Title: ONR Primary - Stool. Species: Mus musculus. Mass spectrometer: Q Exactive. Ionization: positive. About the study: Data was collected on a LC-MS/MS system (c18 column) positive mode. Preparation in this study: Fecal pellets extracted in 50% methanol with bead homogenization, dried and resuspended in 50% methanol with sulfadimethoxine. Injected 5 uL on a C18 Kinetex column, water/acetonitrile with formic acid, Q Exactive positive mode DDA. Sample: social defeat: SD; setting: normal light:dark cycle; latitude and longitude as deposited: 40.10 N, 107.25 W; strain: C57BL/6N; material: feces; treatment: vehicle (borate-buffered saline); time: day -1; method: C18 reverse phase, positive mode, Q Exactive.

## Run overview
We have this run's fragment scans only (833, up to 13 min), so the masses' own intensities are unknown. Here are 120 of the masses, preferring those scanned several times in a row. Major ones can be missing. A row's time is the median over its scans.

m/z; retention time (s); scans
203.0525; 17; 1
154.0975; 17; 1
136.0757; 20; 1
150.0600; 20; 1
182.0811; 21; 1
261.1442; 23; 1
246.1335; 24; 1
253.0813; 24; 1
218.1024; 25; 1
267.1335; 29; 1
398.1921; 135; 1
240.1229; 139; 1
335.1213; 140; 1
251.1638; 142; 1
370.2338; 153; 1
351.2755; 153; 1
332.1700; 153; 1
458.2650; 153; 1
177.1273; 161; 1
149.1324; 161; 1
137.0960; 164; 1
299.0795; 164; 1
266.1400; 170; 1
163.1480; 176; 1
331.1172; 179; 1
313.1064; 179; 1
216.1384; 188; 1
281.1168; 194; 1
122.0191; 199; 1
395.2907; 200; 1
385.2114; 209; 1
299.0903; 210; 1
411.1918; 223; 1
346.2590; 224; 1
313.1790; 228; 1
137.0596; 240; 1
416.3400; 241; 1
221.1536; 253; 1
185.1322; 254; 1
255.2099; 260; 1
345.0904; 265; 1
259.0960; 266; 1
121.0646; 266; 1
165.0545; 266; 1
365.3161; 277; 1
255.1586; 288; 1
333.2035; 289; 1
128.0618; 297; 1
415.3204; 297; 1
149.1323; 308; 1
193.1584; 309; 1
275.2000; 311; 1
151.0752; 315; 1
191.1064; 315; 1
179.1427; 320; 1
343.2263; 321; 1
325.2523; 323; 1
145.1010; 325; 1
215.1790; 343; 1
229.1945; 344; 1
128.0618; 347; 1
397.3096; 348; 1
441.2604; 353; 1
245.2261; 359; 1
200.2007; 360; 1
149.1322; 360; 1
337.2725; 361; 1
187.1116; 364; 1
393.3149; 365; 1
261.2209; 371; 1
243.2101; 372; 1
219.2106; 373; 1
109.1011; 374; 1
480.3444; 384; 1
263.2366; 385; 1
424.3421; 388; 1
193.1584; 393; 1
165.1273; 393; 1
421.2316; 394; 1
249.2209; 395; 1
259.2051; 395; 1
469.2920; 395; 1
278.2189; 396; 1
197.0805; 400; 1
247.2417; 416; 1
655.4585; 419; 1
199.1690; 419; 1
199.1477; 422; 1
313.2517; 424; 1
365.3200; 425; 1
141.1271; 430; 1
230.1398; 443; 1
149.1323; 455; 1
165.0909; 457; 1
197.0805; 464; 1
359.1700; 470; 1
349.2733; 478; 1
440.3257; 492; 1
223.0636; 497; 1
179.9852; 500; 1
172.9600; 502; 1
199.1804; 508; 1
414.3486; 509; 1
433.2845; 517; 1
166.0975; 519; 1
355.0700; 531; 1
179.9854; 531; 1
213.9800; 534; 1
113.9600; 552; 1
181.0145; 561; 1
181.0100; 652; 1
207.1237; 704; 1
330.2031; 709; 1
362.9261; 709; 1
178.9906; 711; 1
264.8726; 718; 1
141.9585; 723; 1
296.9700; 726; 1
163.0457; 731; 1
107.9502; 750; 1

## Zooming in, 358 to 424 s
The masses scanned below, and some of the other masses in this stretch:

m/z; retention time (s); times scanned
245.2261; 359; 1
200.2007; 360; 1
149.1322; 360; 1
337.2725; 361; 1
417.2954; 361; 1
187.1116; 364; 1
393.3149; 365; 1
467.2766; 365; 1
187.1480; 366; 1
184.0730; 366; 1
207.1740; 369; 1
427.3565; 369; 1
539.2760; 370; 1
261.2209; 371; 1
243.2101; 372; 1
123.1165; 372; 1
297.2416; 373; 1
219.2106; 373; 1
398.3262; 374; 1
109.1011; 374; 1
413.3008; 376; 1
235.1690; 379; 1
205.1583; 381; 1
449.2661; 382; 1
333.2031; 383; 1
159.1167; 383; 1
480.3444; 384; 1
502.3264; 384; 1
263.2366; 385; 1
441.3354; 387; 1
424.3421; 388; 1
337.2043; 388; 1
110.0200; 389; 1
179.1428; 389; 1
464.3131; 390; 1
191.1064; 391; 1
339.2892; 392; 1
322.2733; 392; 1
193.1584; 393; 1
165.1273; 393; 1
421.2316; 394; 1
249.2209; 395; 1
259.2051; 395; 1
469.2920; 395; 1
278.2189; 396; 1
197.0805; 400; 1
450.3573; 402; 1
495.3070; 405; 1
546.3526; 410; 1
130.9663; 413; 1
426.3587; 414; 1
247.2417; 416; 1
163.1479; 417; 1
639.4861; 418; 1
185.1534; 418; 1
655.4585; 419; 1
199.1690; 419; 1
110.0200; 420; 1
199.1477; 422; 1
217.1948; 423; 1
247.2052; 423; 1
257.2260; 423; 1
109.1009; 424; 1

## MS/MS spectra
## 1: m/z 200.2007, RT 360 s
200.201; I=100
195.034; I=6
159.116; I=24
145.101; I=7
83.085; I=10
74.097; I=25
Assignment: C12H26NO+; most likely C12H25NO as [M+H]+. No structure assigned.

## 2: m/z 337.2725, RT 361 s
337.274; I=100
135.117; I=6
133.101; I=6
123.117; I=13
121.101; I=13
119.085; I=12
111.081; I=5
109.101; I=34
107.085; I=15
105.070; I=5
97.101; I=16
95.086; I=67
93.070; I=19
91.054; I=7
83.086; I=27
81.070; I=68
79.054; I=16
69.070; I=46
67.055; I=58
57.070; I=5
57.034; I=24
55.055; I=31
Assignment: Tentatively the lipid MG 18:2 (C21H38O4, [M+H-H2O]+).
Assigned peaks:
  337.274 = C21H37O3+ precursor
  135.117 = C10H15+
  133.101 = C10H13+
  123.117 = C9H15+
  121.101 = C9H13+
  119.085 = C9H11+
  111.081 = C7H11O+
  109.101 = C8H13+
  107.085 = C8H11+
  105.070 = C8H9+
  97.101 = C7H13+
  95.086 = C7H11+
  93.070 = C7H9+
  91.054 = C7H7+
  83.086 = C6H11+
  81.070 = C6H9+
  79.054 = C6H7+
  69.070 = C5H9+
  67.055 = C5H7+
  57.070 = C4H9+
  57.034 = C3H5O+
  55.055 = C4H7+

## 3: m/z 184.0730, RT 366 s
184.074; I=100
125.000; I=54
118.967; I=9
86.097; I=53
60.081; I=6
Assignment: The ion is C5H15NO4P+.
Assigned peaks:
  184.074 = C5H15NO4P+ precursor
  125.000 = C2H6O4P+ loss of C3H9N
  86.097 = C5H12N+ loss of H3PO4
  60.081 = C3H10N+ loss of C2H5O4P
Structure candidates for C5H14NO4P [M]+, most likely first:
  Phosphocholine, C[N+](C)(C)CCOP(=O)([O-])O: 0.48
  not listed: 0.52

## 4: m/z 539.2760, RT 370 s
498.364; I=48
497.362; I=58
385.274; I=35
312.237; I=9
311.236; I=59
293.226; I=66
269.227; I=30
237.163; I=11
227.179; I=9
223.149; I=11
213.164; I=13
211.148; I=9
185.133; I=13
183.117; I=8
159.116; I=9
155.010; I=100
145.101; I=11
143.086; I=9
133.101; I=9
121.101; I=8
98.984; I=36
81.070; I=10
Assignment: Tentatively the lipid LPG 22:6 (C28H45O9P, [M+H-H2O]+).
Assigned peaks:
  385.274 = C25H37O3+ loss of C3H7O5P
  293.226 = C22H29+
  269.227 = C20H29+
  237.163 = C18H21+
  227.179 = C17H23+
  223.149 = C17H19+
  213.164 = C16H21+
  211.148 = C16H19+
  185.133 = C14H17+
  183.117 = C14H15+
  159.116 = C12H15+
  155.010 = C3H8O5P+
  145.101 = C11H13+
  143.086 = C11H11+
  133.101 = C10H13+
  121.101 = C9H13+
  98.984 = H4O4P+
  81.070 = C6H9+

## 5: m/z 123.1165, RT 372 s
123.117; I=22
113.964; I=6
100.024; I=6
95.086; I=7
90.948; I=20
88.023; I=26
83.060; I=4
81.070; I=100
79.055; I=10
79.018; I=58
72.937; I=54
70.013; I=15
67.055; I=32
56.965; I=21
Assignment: The ion is C9H15+. Much of the strong signal is not assigned to this ion.

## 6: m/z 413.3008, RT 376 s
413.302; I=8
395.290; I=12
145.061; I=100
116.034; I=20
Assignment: The ion is C22H41N2O5+. Class: Carboxylic acids and derivatives. This scan alone may not settle the call.
Assigned peaks:
  413.302 = C22H41N2O5+ precursor
  395.290 = C22H39N2O4+ loss of H2O
  145.061 = C5H9N2O3+
  116.034 = C4H6NO3+

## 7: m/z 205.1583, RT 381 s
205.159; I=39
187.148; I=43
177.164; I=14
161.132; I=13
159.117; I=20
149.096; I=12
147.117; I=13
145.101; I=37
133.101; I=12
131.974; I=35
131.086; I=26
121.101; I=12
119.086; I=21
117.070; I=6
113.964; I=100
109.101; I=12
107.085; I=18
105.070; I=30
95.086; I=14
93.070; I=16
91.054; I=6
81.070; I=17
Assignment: The ion is C14H21O+.
Assigned peaks:
  205.159 = C14H21O+ precursor
  187.148 = C14H19+ loss of H2O
  177.164 = C13H21+ loss of CO
  161.132 = C12H17+ loss of C2H4O
  159.117 = C12H15+ loss of C2H6O
  149.096 = C10H13O+ loss of C4H8
  147.117 = C11H15+ loss of C3H6O
  145.101 = C11H13+ loss of C3H8O
  133.101 = C10H13+ loss of C4H8O
  131.086 = C10H11+ loss of C4H10O
  121.101 = C9H13+ loss of C5H8O
  119.086 = C9H11+ loss of C5H10O
  117.070 = C9H9+ loss of C5H12O
  109.101 = C8H13+ loss of C6H8O
  107.085 = C8H11+ loss of C6H10O
  105.070 = C8H9+ loss of C6H12O
  95.086 = C7H11+ loss of C7H10O
  93.070 = C7H9+ loss of C7H12O
  91.054 = C7H7+ loss of C7H14O
  81.070 = C6H9+ loss of C8H12O

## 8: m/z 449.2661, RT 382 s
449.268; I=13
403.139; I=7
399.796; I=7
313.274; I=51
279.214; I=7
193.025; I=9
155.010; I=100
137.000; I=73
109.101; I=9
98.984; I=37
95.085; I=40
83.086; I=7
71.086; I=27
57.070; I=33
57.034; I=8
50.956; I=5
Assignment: Ranked ion formulas (unconfirmed): C22H42O7P+, score 0.54. The first would be C22H41O7P as [M+H]+. If C22H42O7P+: assigned ions: 313.274 C19H37O3+, 193.025 C6H10O5P+, 155.010 C3H8O5P+, 137.000 C3H6O4P+, 109.101 C8H13+, 98.984 H4O4P+, 95.085 C7H11+, 83.086 C6H11+, 71.086 C5H11+, 57.070 C4H9+, 57.034 C3H5O+. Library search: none.

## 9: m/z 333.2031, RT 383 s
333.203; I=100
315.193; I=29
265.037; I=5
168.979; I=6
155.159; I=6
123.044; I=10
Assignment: Ion formula probably C18H30NaO4+.
Assigned peaks:
  333.203 = C18H30NaO4+ precursor
  315.193 = C18H28NaO3+ loss of H2O
  123.044 = C7H7O2+

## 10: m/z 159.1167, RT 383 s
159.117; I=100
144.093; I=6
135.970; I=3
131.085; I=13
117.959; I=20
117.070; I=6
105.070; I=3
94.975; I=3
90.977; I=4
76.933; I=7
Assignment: The ion is C12H15+. This scan alone may not settle the call.

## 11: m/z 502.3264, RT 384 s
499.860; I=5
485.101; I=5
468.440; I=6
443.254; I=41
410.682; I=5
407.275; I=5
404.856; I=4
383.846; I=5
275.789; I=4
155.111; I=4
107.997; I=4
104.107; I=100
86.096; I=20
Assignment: C24H50NNaO6P+; most likely C24H50NO6P as [M+Na]+. No structure assigned. Class: Glycerophospholipids.
Assigned peaks:
  443.254 = C21H41NaO6P+ loss of C3H9N
  104.107 = C5H14NO+
  86.096 = C5H12N+

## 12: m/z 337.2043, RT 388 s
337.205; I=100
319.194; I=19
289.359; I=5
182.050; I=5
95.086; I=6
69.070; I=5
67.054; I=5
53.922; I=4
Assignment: Neutral losses: H2O to 319.194. Low-mass fragments fit 95.086 C7H11+, 69.070 C5H9+, 67.054 C5H7+. Ranked ion formulas (unconfirmed): C19H30ClN2O+, score 0.14. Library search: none.

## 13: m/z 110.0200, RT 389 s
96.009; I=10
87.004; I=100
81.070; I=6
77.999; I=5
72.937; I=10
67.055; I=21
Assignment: Formula: undetermined. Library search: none.

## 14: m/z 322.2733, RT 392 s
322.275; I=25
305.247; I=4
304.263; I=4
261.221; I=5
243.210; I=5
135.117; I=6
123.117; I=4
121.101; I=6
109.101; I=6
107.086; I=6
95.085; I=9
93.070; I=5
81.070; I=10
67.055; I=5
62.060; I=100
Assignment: Tentatively the lipid NAE 18:3 (C20H35NO2, [M+H]+).
Assigned peaks:
  322.275 = C20H36NO2+ precursor
  261.221 = C18H29O+ loss of C2H7NO
  243.210 = C18H27+
  135.117 = C10H15+ loss of C10H21NO2
  123.117 = C9H15+ loss of C11H21NO2
  121.101 = C9H13+
  109.101 = C8H13+
  107.086 = C8H11+
  95.085 = C7H11+
  93.070 = C7H9+
  81.070 = C6H9+
  67.055 = C5H7+
  62.060 = C2H8NO+

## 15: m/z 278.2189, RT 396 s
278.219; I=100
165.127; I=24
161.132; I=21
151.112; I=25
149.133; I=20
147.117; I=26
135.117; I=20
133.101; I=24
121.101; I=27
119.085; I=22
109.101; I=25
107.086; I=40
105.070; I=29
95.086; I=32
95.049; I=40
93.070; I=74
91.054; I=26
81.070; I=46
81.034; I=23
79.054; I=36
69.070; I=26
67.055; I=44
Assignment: Tentatively the lipid FA 18:3;O (C18H30O3, [M+H-H2O]+). What was isolated is the M+1 isotope of that ion.

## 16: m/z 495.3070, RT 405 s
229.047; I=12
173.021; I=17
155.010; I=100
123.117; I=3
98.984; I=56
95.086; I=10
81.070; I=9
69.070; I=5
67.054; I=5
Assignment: C24H48O8P+; most likely C24H47O8P as [M+H]+. No structure assigned. Class: Glycerophospholipids.
Assigned peaks:
  229.047 = C6H14O7P+
  173.021 = C3H10O6P+
  155.010 = C3H8O5P+
  98.984 = H4O4P+
  95.086 = C7H11+
  81.070 = C6H9+
  69.070 = C5H9+
  67.054 = C5H7+

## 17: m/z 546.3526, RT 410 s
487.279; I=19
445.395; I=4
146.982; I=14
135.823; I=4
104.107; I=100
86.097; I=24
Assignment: Tentatively the lipid LPC 18:0 (C26H54NO7P, [M+Na]+).
Assigned peaks:
  487.279 = C23H45NaO7P+ loss of C3H9N
  146.982 = C2H5NaO4P+
  104.107 = C5H14NO+
  86.097 = C5H12N+

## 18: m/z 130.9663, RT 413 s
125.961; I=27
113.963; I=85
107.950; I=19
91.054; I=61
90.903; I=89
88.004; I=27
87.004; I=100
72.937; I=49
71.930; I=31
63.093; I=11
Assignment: Reads as inorganic or metal-containing ion.

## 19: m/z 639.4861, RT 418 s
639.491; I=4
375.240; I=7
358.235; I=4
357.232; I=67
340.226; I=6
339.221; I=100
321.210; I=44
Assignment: Ranked ion formulas (unconfirmed): C36H68N2O5P+, score 0.09. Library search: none.

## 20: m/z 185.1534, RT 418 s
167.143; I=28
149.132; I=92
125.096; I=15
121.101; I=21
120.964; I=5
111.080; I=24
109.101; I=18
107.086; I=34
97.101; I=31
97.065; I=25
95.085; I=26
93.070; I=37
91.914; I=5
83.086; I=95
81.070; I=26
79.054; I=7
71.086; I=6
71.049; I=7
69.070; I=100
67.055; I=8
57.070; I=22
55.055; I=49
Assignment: Likely delta-Undecalactone, CCCCCCC1CCCC(=O)O1 or a close isomer (C11H20O2, [M+H]+).
Assigned peaks:
  167.143 = C11H19O+ loss of H2O
  149.132 = C11H17+ loss of 2 H2O
  125.096 = C8H13O+ loss of C3H8O
  121.101 = C9H13+
  111.080 = C7H11O+ loss of C4H10O
  109.101 = C8H13+ loss of C3H8O2
  107.086 = C8H11+
  97.101 = C7H13+ loss of C4H8O2
  97.065 = C6H9O+ loss of C5H12O
  95.085 = C7H11+ loss of C4H10O2
  93.070 = C7H9+
  83.086 = C6H11+ loss of C5H10O2
  81.070 = C6H9+ loss of C5H12O2
  79.054 = C6H7+
  71.086 = C5H11+ loss of C6H10O2
  71.049 = C4H7O+ loss of C7H14O
  69.070 = C5H9+ loss of C6H12O2
  67.055 = C5H7+ loss of C6H14O2
  57.070 = C4H9+ loss of C7H12O2
  55.055 = C4H7+ loss of C7H14O2
Structure candidates, most likely first:
  delta-Undecalactone, CCCCCCC1CCCC(=O)O1 as [M+H]+: 0.31
  11-hydroxyundecanoic acid, O=C(O)CCCCCCCCCCO as [M+H-H2O]+: 0.06
  CCCCCCC1(C)CCC(=O)O1 as [M+H]+: 0.04
  not listed: 0.59

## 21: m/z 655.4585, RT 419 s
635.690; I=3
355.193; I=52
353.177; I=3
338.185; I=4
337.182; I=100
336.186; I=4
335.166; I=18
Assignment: Ranked ion formulas (unconfirmed): C37H67O7S+, score 0.14. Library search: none.

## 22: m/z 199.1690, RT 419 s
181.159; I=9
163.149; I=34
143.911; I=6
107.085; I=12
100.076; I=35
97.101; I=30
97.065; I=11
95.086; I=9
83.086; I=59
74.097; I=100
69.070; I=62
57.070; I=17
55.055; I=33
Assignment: The ion is C12H23O2+.
Assigned peaks:
  181.159 = C12H21O+ loss of H2O
  163.149 = C12H19+ loss of 2 H2O
  107.085 = C8H11+
  97.101 = C7H13+ loss of C5H10O2
  97.065 = C6H9O+ loss of C6H14O
  95.086 = C7H11+ loss of C5H12O2
  83.086 = C6H11+ loss of C6H12O2
  69.070 = C5H9+ loss of C7H14O2
  57.070 = C4H9+ loss of C8H14O2
  55.055 = C4H7+ loss of C8H16O2

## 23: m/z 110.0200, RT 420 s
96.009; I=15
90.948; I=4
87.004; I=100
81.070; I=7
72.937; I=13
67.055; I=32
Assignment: Formula: undetermined. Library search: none.

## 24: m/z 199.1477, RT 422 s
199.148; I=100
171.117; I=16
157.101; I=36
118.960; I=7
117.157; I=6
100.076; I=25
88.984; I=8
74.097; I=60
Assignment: The ion is C15H19+. This scan alone may not settle the call.

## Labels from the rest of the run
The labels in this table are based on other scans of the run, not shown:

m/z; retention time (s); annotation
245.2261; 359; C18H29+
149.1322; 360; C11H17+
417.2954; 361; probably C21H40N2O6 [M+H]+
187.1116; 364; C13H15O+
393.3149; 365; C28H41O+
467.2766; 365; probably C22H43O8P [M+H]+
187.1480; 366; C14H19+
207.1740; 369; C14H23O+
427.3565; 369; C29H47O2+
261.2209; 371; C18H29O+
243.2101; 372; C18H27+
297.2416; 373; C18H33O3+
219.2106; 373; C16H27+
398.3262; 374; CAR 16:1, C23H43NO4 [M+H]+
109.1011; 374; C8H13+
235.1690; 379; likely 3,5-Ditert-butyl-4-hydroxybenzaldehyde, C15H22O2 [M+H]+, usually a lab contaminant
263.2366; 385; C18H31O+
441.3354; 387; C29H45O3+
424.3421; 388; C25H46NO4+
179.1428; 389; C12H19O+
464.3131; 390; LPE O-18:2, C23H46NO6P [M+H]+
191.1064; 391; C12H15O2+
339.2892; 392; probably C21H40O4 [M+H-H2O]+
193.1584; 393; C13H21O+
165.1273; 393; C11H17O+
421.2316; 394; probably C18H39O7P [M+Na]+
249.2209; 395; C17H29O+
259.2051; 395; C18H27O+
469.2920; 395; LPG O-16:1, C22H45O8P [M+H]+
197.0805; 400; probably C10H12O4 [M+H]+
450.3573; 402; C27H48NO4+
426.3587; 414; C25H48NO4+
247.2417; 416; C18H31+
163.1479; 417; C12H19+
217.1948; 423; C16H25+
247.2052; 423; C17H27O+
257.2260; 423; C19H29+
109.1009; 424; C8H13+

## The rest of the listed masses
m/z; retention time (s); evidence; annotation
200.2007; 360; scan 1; probably C12H25NO [M+H]+
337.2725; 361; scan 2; tentatively MG 18:2, C21H38O4 [M+H-H2O]+
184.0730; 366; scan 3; C5H15NO4P+
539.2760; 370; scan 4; tentatively LPG 22:6, C28H45O9P [M+H-H2O]+
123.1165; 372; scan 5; probably C9H15+ (the spectrum may be mixed)
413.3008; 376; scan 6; probably C22H41N2O5+
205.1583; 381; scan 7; C14H21O+
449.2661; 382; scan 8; no label
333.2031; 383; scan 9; tentatively C18H30NaO4+
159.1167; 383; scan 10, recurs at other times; probably C12H15+ (perhaps background, or a peak's tail)
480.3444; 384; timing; probably [M+H]+ of the molecule that gives 502.3264 (C24H50NO6P)
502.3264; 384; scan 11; probably C24H50NO6P [M+Na]+
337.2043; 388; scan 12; no label
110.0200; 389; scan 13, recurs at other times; no label (perhaps background, or a peak's tail)
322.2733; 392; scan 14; tentatively NAE 18:3, C20H35NO2 [M+H]+
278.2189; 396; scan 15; perhaps an isotope peak of C18H29O2+
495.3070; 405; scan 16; probably C24H47O8P [M+H]+
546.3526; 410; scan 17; tentatively LPC 18:0, C26H54NO7P [M+Na]+
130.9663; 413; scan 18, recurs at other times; probably an inorganic or metal-containing ion (perhaps background, or a peak's tail)
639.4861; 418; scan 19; no label
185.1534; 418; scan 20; likely delta-Undecalactone or an isomer, C11H20O2 [M+H]+
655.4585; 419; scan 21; no label
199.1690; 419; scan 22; C12H23O2+
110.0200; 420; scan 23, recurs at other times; no label (perhaps background, or a peak's tail)
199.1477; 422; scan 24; probably C15H19+

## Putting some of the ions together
- At 384 s, 2 masses probably come from one molecule, C24H50NO6P: 502.3264 [M+Na]+ and 480.3444 [M+H]+.